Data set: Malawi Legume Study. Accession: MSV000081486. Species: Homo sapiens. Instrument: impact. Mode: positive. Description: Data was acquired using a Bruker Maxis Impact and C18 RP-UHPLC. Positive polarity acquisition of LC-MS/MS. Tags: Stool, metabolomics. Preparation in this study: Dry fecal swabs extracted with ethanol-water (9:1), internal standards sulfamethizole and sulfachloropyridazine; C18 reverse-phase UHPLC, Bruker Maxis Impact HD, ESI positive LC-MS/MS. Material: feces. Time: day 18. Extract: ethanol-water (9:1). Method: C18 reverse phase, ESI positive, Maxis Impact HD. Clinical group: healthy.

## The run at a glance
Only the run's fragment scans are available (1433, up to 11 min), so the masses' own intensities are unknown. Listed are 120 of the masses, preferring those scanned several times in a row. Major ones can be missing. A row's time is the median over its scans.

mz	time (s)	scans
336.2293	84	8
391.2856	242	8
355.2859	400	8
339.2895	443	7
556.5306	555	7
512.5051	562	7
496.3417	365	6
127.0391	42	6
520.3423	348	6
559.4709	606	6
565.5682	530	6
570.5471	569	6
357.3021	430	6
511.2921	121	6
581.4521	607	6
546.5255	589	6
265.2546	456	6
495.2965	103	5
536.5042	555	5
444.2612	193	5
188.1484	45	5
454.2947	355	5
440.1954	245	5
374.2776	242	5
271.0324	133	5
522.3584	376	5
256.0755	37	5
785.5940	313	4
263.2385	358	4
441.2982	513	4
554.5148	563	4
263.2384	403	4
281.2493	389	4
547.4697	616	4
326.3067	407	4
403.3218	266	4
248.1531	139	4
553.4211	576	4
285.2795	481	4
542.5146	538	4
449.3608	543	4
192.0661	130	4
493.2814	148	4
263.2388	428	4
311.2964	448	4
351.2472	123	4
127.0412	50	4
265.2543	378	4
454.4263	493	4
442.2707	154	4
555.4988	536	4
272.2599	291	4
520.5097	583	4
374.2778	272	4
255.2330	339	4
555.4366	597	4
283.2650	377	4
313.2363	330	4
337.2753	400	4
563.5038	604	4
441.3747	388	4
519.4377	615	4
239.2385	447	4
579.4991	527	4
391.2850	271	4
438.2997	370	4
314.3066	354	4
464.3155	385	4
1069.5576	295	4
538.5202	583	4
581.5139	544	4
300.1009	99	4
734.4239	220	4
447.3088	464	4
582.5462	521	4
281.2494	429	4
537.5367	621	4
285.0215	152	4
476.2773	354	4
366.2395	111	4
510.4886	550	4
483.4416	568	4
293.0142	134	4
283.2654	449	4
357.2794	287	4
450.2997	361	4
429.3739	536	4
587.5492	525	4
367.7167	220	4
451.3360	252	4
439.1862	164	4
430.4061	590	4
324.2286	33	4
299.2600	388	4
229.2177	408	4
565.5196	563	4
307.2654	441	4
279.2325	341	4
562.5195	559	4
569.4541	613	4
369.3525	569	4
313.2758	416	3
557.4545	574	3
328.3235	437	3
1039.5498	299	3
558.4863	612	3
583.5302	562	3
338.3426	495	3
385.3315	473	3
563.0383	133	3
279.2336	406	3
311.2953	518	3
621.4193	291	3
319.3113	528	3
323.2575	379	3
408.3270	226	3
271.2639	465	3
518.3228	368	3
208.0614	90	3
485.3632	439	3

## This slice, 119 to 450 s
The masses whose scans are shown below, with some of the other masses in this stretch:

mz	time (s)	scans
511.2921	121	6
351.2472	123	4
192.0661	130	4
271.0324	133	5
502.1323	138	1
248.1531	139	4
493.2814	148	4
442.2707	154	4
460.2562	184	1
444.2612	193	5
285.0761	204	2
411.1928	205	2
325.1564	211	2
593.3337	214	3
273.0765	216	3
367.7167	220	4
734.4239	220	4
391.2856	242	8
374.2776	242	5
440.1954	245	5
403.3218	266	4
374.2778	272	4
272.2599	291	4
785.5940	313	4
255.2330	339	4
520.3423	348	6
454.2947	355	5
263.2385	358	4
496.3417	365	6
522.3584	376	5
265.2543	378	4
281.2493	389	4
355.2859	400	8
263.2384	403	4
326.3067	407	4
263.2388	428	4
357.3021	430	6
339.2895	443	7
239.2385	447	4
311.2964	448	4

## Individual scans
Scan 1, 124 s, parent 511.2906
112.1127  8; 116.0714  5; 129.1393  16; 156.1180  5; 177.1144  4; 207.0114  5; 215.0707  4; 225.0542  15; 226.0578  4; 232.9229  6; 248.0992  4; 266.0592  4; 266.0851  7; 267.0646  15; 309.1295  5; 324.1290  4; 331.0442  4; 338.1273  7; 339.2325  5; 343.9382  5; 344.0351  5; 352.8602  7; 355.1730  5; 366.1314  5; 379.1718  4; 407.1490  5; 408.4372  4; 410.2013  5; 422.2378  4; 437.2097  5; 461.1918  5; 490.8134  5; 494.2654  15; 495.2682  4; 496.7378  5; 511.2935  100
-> Precursor loses NH3 to 494.2654. Small ions: 129.1393 C7H17N2+, 116.0714 C5H10NO2+, 112.1127 C7H14N+. Candidate ion formulas, none certain: C26H40N4NaO5+ 0.11.

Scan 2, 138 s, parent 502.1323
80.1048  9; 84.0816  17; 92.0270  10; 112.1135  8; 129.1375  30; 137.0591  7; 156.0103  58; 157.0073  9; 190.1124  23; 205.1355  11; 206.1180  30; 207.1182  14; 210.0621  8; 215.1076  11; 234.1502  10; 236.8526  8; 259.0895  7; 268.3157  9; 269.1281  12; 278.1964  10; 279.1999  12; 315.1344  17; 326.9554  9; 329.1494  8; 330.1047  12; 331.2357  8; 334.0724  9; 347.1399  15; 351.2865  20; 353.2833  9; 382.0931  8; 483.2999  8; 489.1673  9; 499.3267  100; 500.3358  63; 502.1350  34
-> Small ions: 129.1375 C7H17N2+, 112.1135 C7H14N+, 84.0816 C5H10N+. Often a marker: 84.0816 (lysine or pipecolate immonium); isomers are possible.

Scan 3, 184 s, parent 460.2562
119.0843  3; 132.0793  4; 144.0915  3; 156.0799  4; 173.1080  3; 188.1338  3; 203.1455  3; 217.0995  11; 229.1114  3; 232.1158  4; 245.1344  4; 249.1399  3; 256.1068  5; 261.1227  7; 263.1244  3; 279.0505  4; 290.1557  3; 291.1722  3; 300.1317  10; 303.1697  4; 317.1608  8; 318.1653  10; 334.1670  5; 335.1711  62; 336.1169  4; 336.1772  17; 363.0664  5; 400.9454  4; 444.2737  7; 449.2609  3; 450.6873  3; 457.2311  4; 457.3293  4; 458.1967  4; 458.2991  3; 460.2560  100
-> Tentative composition C23H34N5O5+. (p = 0.58).
Fragment ions:
119.0843: C9H11+
156.0799: C11H10N+
173.1080: C11H13N2+
203.1455: C14H19O+
217.0995: C12H13N2O2+
245.1344: C19H17+
249.1399: C17H17N2+
290.1557: C20H20NO+
291.1722: C16H23N2O3+
300.1317: C11H18N5O5+
317.1608: C16H21N4O3+
334.1670: C18H24NO5+
335.1711: C16H23N4O4+
460.2560: precursor
Possible structures for C23H33N5O5 [M+H]+ (probability):
0.14 CN1C(=O)c2cc(C(=O)N3CCC4(CC3)OCCO4)nn2CC1(C)C(=O)NC1CCCCC1
0.10 CCN1C(=O)c2cc(C(=O)N3CCC4(CC3)OCCO4)nn2CC1(C)C(=O)NC1CCCC1
0.76 something else

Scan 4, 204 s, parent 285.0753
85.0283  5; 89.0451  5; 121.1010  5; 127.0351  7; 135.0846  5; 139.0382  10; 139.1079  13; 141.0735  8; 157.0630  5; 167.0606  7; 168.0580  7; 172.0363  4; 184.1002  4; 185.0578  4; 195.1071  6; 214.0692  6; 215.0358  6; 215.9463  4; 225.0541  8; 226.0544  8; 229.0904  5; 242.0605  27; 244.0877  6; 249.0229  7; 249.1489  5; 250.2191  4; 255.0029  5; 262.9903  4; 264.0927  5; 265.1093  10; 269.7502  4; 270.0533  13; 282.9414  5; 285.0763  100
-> Tentative composition C16H13O5+.

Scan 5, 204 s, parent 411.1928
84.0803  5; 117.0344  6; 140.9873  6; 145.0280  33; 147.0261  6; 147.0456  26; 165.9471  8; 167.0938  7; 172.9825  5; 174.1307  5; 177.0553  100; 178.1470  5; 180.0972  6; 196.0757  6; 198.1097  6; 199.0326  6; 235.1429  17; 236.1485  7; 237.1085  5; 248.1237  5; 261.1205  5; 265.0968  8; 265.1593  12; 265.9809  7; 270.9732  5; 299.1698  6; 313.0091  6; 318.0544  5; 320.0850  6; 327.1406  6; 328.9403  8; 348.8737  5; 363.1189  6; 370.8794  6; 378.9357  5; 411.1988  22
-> Likely formula C23H26N2O5 ([M+H]+, ion C23H27N2O5+). (p = 0.80). Likely class: Cinnamic acids and derivatives.
Fragment ions:
84.0803: C5H10N+
117.0344: C8H5O+
145.0280: C9H5O2+
147.0456: C9H7O2+
167.0938: C6H15O5+
177.0553: C10H9O3+
196.0757: C13H10NO+
265.0968: C16H13N2O2+
265.1593: C19H21O+
Possible structures for C23H26N2O5 [M+H]+ (probability):
0.39 COc1cc(C=CC(=O)NCCCCNC(=O)C=Cc2ccc(O)cc2)ccc1O
0.04 Coumaroyl feruloylputrescine, COc1cc(C=CC(=O)N(CCCCN)C(=O)C=Cc2ccc(O)cc2)ccc1O
0.57 something else

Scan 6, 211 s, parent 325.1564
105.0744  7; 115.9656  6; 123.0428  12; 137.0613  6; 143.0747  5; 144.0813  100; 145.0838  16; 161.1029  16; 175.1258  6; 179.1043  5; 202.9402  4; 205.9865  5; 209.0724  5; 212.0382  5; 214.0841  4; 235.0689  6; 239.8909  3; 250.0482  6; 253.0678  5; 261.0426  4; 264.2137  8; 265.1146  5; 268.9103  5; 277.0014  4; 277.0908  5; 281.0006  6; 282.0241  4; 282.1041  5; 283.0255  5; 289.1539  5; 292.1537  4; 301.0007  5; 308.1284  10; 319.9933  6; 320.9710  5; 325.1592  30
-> Likely formula C19H20N2O3 ([M+H]+, ion C19H21N2O3+). (p = 0.80). Likely class: Indoles and derivatives.
Fragment ions:
123.0428: C7H7O2+
137.0613: C8H9O2+
144.0813: C10H10N+
209.0724: C13H9N2O+
308.1284: C19H18NO3+
325.1592: precursor
Possible structures for C19H20N2O3 [M+H]+ (probability):
0.09 N-[2-(1H-indol-3-yl)ethyl]-2-(4-methoxyphenoxy)acetamide, COc1ccc(OCC(=O)NCCc2c[nH]c3ccccc23)cc1
0.04 O=C(CCc1ccc(O)c(O)c1)NCCc1c[nH]c2ccccc12 (in silico)
0.03 O=C(CCc1cc(O)cc(O)c1)NCCc1c[nH]c2ccccc12 (in silico)
0.84 something else

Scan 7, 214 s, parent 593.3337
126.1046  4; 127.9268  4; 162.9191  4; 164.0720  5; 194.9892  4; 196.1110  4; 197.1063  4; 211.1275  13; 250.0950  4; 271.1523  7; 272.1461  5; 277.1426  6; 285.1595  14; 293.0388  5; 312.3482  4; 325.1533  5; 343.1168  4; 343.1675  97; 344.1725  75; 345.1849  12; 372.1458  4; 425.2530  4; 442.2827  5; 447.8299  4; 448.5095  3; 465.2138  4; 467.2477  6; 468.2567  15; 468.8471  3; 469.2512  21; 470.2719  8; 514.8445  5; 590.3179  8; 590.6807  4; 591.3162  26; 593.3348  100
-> Likely formula C33H44N4O6 ([M+H]+, ion C33H45N4O6+). (p = 0.82). Likely class: Tetrapyrroles and derivatives.
Fragment ions:
164.0720: C9H10NO2+
197.1063: C13H13N2+
211.1275: C7H19N2O5+
271.1523: C14H23O5+
272.1461: C20H18N+
343.1168: C19H19O6+
372.1458: C20H22NO6+
465.2138: C25H29N4O5+
468.2567: C31H34NO3+
470.2719: C31H36NO3+
593.3348: precursor
Possible structures for C33H44N4O6 [M+H]+ (probability):
0.12 CCC1=C(C)C(=O)NC1CC1=NC(=Cc2[nH]c(CC3NC(=O)C(CC)C3C)c(C)c2CCC(=O)O)C(CCC(=O)O)=C1C (in silico)
0.04 CCC=C(C)C(Cc1[nH]c(C=C2N=C(CC3NC(=O)C(C)=C3CC)C(C)=C2CCC(=O)O)c(CCC(=O)O)c1C)NC=O
0.84 something else

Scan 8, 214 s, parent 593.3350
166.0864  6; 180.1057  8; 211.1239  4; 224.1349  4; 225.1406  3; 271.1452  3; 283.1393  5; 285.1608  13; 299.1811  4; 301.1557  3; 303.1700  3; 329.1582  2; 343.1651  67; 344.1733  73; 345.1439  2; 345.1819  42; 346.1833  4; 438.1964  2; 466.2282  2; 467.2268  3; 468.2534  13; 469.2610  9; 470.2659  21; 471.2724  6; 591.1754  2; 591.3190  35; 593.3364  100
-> Likely formula C33H44N4O6 ([M+H]+, ion C33H45N4O6+). (p = 0.85). Likely class: Tetrapyrroles and derivatives.
Fragment ions:
166.0864: C9H12NO2+
211.1239: C14H15N2+
271.1452: C16H19N2O2+
283.1393: C12H19N4O4+
285.1608: C17H21N2O2+
299.1811: C23H23+
301.1557: C17H21N2O3+
345.1819: C19H25N2O4+
469.2610: C28H37O6+
593.3364: precursor
Possible structures for C33H44N4O6 [M+H]+ (probability):
0.12 CCC1=C(C)C(=O)NC1CC1=NC(=Cc2[nH]c(CC3NC(=O)C(CC)C3C)c(C)c2CCC(=O)O)C(CCC(=O)O)=C1C (in silico)
0.04 CCC=C(C)C(Cc1[nH]c(C=C2N=C(CC3NC(=O)C(C)=C3CC)C(C)=C2CCC(=O)O)c(CCC(=O)O)c1C)NC=O
0.84 something else

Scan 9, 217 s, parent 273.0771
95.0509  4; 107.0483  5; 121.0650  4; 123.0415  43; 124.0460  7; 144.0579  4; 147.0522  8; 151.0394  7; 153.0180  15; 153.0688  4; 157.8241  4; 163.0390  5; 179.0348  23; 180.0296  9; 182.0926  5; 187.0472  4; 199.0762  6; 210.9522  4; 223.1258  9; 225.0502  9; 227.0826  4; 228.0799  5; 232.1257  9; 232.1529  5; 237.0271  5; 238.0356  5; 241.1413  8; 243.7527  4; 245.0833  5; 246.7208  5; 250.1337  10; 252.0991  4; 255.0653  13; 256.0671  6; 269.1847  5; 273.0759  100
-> Likely formula C15H12O5 ([M+H]+, ion C15H13O5+).

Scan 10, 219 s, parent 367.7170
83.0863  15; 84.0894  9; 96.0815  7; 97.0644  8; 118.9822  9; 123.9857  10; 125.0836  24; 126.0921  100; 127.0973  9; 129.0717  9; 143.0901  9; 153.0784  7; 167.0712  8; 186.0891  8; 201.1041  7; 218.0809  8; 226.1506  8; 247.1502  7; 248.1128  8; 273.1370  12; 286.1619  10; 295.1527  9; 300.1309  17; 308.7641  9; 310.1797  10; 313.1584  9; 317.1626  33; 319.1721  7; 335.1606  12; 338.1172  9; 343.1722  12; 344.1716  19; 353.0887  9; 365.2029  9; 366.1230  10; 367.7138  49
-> Small ions: 96.0815 C6H10N+, 83.0863 C6H11+.

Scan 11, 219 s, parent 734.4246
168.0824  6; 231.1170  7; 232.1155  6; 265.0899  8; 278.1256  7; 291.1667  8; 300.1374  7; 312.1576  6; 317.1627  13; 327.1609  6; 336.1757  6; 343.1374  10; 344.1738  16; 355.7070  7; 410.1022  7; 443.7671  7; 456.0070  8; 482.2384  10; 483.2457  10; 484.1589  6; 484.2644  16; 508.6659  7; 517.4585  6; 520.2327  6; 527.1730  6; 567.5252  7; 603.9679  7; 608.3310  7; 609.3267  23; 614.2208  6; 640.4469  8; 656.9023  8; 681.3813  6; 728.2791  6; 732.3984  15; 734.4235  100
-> Candidate ion formulas, none certain: C36H65NO12P+ 0.14.

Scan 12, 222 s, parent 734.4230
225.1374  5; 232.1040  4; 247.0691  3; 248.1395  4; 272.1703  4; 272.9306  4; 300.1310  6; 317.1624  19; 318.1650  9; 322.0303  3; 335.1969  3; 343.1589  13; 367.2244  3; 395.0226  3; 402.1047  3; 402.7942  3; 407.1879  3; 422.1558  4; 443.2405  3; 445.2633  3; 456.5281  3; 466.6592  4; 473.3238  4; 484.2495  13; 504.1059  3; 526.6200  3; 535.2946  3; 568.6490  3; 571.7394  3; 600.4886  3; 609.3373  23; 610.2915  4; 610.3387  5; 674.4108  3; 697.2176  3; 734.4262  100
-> Candidate ion formulas, none certain: C36H65NO12P+ 0.17; C34H66NNaO12P+ 0.10.

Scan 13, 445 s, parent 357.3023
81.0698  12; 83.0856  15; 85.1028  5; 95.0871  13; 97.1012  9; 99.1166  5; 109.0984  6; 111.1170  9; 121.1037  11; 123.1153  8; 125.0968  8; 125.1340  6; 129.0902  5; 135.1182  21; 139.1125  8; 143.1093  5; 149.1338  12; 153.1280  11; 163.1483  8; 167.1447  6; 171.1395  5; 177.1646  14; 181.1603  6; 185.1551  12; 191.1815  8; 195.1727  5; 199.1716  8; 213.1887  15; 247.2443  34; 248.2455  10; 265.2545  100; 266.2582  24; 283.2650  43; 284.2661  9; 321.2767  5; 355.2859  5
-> Likely formula C21H40O4 ([M+H]+, ion C21H41O4+). (p = 0.95).
Fragment ions:
81.0698: C6H9+
83.0856: C6H11+
85.1028: C6H13+
95.0871: C7H11+
97.1012: C7H13+
99.1166: C7H15+
111.1170: C8H15+
125.0968: C8H13O+
125.1340: C9H17+
129.0902: C7H13O2+
135.1182: C10H15+
139.1125: C9H15O+
149.1338: C11H17+
153.1280: C10H17O+
163.1483: C12H19+
167.1447: C11H19O+
171.1395: C10H19O2+
177.1646: C13H21+
181.1603: C12H21O+
185.1551: C11H21O2+
191.1815: C14H23+
199.1716: C12H23O2+
247.2443: C18H31+
265.2545: C18H33O+
283.2650: C18H35O2+
321.2767: C21H37O2+

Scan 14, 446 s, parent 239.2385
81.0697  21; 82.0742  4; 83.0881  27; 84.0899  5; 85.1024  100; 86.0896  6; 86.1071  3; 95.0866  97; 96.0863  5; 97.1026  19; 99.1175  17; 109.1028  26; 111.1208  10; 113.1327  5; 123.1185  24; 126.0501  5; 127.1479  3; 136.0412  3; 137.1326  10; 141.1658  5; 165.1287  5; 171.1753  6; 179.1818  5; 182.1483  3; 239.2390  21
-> Ion formula C16H31O+; adduct and structure open. (p = 1.00). Likely class: Fatty Acyls.
Fragment ions:
81.0697: C6H9+
85.1024: C6H13+
95.0866: C7H11+
97.1026: C7H13+
99.1175: C7H15+
109.1028: C8H13+
113.1327: C8H17+
123.1185: C9H15+
137.1326: C10H17+
141.1658: C10H21+
171.1753: C11H23O+
179.1818: C13H23+
239.2390: precursor

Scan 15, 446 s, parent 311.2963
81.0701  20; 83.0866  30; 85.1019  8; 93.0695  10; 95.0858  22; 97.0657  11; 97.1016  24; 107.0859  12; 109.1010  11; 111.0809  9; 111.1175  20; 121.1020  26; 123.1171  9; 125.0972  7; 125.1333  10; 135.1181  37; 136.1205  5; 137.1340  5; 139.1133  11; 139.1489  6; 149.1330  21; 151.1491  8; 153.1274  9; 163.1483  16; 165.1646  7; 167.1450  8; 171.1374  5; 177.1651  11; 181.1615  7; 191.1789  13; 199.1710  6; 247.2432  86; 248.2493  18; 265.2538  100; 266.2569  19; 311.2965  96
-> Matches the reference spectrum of FA 18:1 ethyl ester: C20H38O2, ion [M+H]+. Compound class: fatty acid ester.
Fragment ions:
81.0701: C6H9+
83.0866: C6H11+
85.1019: C6H13+
93.0695: C7H9+
95.0858: C7H11+
97.0657: C6H9O+
97.1016: C7H13+
107.0859: C8H11+
109.1010: C8H13+
111.0809: C7H11O+
111.1175: C8H15+
121.1020: C9H13+
123.1171: C9H15+
125.0972: C8H13O+
125.1333: C9H17+
135.1181: C10H15+
137.1340: C10H17+
139.1133: C9H15O+
149.1330: C11H17+
151.1491: C11H19+
153.1274: C10H17O+
163.1483: C12H19+
165.1646: C12H21+
167.1450: C11H19O+
171.1374: C10H19O2+
199.1710: C12H23O2+
247.2432: C18H31+
265.2538: C18H33O+
311.2965: precursor

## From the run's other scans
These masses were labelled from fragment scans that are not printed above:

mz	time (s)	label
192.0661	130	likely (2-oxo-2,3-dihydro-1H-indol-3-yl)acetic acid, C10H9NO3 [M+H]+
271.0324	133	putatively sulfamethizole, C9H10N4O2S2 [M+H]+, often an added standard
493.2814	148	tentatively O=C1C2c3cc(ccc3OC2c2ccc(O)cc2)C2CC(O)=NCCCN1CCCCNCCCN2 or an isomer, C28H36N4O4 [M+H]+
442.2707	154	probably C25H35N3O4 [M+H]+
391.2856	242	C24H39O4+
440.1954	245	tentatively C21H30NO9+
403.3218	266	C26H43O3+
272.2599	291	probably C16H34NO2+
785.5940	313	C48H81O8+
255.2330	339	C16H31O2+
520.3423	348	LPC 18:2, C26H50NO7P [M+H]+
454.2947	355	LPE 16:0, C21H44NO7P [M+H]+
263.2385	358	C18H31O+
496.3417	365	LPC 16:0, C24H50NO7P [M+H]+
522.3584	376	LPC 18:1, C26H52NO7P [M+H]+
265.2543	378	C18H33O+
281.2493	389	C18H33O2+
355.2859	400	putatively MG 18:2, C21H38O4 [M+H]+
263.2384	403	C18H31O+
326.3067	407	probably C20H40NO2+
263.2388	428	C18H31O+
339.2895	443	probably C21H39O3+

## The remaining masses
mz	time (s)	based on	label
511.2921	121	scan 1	unknown
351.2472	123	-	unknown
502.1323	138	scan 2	unknown
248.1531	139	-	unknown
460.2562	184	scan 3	tentatively C23H34N5O5+
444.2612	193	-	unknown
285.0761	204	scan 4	tentatively C16H13O5+
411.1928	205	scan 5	probably C23H26N2O5 [M+H]+
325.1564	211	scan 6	probably C19H20N2O3 [M+H]+
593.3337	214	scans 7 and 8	probably C33H44N4O6 [M+H]+
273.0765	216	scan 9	probably C15H12O5 [M+H]+
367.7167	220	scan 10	unknown
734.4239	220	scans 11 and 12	unknown
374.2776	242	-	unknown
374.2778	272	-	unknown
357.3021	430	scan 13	probably C21H40O4 [M+H]+
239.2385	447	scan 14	C16H31O+
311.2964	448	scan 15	putatively FA 18:1 ethyl ester, C20H38O2 [M+H]+